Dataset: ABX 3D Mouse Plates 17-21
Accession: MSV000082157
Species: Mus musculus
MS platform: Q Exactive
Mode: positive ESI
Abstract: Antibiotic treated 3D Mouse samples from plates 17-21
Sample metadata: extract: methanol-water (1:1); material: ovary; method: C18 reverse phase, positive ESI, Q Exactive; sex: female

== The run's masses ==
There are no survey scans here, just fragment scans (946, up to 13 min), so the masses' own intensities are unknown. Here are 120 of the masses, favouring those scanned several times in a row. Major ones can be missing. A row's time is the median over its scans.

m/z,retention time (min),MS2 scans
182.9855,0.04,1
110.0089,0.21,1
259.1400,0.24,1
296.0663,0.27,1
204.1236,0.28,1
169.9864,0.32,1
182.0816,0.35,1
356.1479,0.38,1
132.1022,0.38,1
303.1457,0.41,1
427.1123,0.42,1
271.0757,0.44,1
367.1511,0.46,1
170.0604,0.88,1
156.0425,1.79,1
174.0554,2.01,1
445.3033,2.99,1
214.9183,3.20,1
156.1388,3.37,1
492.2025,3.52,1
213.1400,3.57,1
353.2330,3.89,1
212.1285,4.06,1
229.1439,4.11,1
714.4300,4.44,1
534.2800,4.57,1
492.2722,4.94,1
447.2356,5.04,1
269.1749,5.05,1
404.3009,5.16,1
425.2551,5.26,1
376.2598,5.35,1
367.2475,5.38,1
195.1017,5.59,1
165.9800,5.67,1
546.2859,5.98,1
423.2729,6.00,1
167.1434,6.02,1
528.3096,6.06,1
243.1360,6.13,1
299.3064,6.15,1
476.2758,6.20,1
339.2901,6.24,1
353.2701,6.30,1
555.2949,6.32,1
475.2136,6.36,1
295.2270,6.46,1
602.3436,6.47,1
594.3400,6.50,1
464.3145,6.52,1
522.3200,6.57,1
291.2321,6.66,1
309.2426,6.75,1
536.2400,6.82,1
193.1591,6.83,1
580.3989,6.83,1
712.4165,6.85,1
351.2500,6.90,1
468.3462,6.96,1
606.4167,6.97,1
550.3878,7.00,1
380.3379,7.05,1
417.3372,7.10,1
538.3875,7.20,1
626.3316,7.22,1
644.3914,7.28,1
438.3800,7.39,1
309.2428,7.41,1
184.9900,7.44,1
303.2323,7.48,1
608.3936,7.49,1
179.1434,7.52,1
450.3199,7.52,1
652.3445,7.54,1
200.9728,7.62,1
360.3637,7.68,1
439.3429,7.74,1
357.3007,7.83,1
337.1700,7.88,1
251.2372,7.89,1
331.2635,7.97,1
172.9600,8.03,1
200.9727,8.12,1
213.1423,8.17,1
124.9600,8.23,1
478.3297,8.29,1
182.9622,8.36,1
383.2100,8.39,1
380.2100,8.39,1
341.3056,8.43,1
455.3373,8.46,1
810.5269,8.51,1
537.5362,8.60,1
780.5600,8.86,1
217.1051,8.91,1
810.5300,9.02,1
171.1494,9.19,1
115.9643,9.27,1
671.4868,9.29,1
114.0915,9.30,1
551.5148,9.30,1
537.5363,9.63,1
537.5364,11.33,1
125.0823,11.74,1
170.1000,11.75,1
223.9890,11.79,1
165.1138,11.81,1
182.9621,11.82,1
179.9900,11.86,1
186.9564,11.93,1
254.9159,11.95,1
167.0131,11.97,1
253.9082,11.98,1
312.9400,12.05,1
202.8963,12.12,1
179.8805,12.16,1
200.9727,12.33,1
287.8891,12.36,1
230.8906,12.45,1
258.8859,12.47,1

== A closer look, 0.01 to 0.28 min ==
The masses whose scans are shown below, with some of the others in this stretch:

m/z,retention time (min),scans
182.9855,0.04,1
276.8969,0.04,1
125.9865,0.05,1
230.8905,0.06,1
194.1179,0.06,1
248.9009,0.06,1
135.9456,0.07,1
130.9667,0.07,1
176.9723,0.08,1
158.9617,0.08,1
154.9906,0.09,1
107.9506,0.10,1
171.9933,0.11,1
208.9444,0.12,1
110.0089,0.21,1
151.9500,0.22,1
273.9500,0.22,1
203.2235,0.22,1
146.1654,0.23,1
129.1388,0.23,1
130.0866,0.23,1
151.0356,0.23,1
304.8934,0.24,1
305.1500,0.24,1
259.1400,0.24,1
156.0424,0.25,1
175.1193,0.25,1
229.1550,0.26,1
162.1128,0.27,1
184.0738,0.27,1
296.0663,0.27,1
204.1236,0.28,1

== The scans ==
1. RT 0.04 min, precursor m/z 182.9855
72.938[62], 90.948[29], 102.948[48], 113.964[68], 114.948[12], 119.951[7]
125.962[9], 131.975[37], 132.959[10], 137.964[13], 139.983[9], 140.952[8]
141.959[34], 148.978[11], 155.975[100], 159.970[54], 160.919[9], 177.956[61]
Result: Likely inorganic or metal-containing ion. Estimated probability 0.80.

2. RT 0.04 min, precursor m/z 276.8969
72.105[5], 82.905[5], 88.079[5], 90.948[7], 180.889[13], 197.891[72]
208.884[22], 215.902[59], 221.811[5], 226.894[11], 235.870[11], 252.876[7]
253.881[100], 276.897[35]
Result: Likely inorganic or metal-containing ion. Estimated probability 0.80.

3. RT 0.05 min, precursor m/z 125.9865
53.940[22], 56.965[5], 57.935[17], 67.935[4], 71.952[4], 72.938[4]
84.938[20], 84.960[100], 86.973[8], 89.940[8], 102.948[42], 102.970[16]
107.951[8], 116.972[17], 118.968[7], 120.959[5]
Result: Likely inorganic or metal-containing ion. Estimated probability 0.80.

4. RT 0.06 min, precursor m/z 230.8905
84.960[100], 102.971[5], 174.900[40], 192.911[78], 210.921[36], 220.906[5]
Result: Likely inorganic or metal-containing ion. Estimated probability 0.80.

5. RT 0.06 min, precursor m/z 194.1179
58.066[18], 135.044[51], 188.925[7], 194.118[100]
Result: Tentatively (4-carboxyphenyl)methyl-trimethylazanium, C[N+](C)(C)Cc1ccc(C(=O)O)cc1 (C11H16NO2, [M]+). Estimated probability 0.57.
Annotated peaks:
  m/z 194.118 C11H16NO2+ precursor
  m/z 135.044 C8H7O2+
  m/z 58.066 C3H8N+
Candidates for C11H16NO2 [M]+, with the chance of each:
  (4-carboxyphenyl)methyl-trimethylazanium, C[N+](C)(C)Cc1ccc(C(=O)O)cc1: 57%
  (3-carboxyphenyl)methyl-trimethylazanium, C[N+](C)(C)Cc1cccc(C(=O)O)c1: 6%
  none of these: 37%

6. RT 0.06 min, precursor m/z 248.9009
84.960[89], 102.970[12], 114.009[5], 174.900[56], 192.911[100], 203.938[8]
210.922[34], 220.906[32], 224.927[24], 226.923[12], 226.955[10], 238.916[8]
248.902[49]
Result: Likely inorganic or metal-containing ion. Estimated probability 0.80.

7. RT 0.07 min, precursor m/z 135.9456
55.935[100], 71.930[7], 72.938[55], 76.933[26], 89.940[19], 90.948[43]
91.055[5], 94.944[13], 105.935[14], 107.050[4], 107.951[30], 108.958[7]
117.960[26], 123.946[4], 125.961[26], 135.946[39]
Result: Likely inorganic or metal-containing ion. Estimated probability 0.80.

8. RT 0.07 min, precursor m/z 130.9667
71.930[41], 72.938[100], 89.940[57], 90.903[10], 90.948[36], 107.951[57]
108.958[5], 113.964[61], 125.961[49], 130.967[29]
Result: Likely inorganic or metal-containing ion. Estimated probability 0.80.

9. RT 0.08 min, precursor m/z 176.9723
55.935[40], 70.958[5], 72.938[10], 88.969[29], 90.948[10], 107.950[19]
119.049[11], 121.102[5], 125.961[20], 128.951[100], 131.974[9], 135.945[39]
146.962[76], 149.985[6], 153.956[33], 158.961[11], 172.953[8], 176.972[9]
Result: Likely inorganic or metal-containing ion. Estimated probability 0.80.

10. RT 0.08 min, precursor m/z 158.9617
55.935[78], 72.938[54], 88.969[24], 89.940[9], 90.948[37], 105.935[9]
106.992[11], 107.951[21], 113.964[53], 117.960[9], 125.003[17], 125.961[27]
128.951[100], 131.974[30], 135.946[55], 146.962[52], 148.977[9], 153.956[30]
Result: Likely salt cluster ion. Estimated probability 0.80.

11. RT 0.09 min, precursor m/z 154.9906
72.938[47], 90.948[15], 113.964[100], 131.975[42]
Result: Likely inorganic or metal-containing ion. Estimated probability 0.80.

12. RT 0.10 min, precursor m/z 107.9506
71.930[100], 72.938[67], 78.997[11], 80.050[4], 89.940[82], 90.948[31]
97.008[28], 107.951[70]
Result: Likely inorganic or metal-containing ion. Estimated probability 0.80.

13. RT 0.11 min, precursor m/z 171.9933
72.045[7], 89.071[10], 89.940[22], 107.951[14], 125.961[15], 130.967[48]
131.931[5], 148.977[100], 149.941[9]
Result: Likely inorganic or metal-containing ion. Estimated probability 0.80.

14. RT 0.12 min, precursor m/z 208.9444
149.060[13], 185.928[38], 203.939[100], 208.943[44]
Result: Likely inorganic or metal-containing ion. Estimated probability 0.80.

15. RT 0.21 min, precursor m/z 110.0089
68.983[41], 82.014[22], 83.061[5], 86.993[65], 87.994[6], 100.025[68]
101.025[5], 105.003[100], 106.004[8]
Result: Likely magnesium adduct ion: MgC3H4NO2+. Estimated probability 0.96.

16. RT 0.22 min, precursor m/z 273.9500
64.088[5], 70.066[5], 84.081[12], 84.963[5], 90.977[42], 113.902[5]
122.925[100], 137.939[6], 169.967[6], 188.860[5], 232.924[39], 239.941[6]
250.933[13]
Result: Likely inorganic or metal-containing ion. Estimated probability 0.80.

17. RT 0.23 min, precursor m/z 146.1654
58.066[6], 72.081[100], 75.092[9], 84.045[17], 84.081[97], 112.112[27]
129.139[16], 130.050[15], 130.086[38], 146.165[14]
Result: [M+H]+ of C7H19N3, probably spermidine, NCCCCNCCCN. Some main peaks are unassigned, so the spectrum may be mixed.

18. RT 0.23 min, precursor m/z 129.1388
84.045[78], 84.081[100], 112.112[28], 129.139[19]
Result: Appears at about the same time as scan 17, and the two masses fit one molecule, C7H19N3, as [M+H]+ there and [M+H-NH3]+ here. The ion is then C7H17N2+.
Annotated peaks:
  m/z 129.139 C7H17N2+ precursor
  m/z 112.112 C7H14N+
  m/z 84.081 C5H10N+

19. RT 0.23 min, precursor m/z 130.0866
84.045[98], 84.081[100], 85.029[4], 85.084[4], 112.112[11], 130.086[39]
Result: The ion is C6H12NO2+. Estimated probability 1.00. Likely class: Carboxylic acids and derivatives.
Annotated peaks:
  m/z 130.086 C6H12NO2+ precursor
  m/z 85.029 C4H5O2+
  m/z 84.081 C5H10N+
  m/z 84.045 C4H6NO+

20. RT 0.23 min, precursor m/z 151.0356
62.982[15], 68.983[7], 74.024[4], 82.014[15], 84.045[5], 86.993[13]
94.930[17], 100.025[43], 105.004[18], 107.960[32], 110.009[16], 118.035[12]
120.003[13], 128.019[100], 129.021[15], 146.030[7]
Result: Likely magnesium adduct ion: MgC5H7N2O2+. A better scan would help confirm this. Estimated probability 0.77.

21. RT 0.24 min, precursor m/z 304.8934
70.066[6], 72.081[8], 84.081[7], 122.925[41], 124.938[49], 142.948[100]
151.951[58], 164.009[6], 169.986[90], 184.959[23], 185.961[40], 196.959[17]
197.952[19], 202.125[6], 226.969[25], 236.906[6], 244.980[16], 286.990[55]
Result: Likely inorganic or metal-containing ion. Estimated probability 0.80.

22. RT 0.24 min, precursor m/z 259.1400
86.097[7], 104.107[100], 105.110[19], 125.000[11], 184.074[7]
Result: Fragments with one fitting formula: 104.107 C5H14NO+, 86.097 C5H12N+.

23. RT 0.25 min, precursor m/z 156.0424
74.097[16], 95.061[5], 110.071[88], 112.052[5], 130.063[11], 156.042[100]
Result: Likely inorganic or metal-containing ion. A better scan would help confirm this. Estimated probability 0.78.

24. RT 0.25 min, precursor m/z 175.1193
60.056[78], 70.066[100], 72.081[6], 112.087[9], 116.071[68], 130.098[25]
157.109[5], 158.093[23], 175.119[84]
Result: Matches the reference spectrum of Arginine. Formula C6H14N4O2, ion [M+H]+, structure N=C(N)NCCCC(N)C(=O)O.
Annotated peaks:
  m/z 175.119 C6H15N4O2+ precursor
  m/z 158.093 C6H12N3O2+
  m/z 157.109 C6H13N4O+
  m/z 130.098 C5H12N3O+
  m/z 116.071 C5H10NO2+
  m/z 112.087 C5H10N3+
  m/z 72.081 C4H10N+
  m/z 70.066 C4H8N+

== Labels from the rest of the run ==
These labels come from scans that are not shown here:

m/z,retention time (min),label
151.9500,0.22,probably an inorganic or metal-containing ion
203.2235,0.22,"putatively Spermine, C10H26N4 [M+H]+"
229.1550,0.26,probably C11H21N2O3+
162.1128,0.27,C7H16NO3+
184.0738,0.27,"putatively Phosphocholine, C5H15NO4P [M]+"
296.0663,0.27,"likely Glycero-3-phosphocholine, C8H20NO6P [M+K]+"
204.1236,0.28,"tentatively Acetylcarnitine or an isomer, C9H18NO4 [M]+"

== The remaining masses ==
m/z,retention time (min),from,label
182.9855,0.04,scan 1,probably an inorganic or metal-containing ion
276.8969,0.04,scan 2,probably an inorganic or metal-containing ion
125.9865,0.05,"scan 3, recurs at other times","probably an inorganic or metal-containing ion (perhaps background, or a peak's tail)"
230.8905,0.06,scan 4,probably an inorganic or metal-containing ion
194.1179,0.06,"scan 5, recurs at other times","tentatively (4-carboxyphenyl)methyl-trimethylazanium, C11H16NO2 [M]+, usually a lab contaminant (perhaps background, or a peak's tail)"
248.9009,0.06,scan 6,probably an inorganic or metal-containing ion
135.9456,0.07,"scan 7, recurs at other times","probably an inorganic or metal-containing ion (perhaps background, or a peak's tail)"
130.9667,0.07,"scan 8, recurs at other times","probably an inorganic or metal-containing ion (perhaps background, or a peak's tail)"
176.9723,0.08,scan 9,probably an inorganic or metal-containing ion
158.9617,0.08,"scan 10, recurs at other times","probably a salt cluster ion (perhaps background, or a peak's tail)"
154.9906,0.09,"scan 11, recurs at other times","probably an inorganic or metal-containing ion (perhaps background, or a peak's tail)"
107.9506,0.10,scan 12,probably an inorganic or metal-containing ion
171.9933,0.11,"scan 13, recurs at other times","probably an inorganic or metal-containing ion (perhaps background, or a peak's tail)"
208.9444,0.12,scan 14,probably an inorganic or metal-containing ion
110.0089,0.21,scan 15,probably a magnesium adduct ion
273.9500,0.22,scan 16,probably an inorganic or metal-containing ion
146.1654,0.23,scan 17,"likely spermidine, C7H19N3 [M+H]+ (the spectrum may be mixed)"
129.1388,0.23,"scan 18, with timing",probably [M+H-NH3]+ of the molecule that gives 146.1654 (likely spermidine)
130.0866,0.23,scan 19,C6H12NO2+
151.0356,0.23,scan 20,probably a magnesium adduct ion
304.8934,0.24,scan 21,probably an inorganic or metal-containing ion
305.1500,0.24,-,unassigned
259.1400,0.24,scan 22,unassigned
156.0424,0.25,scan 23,probably an inorganic or metal-containing ion
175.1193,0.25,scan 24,"putatively Arginine, C6H14N4O2 [M+H]+"

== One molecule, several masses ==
- At 0.23 min, 2 masses probably come from one molecule, likely spermidine (C7H19N3): 146.1654 [M+H]+ and 129.1388 [M+H-NH3]+.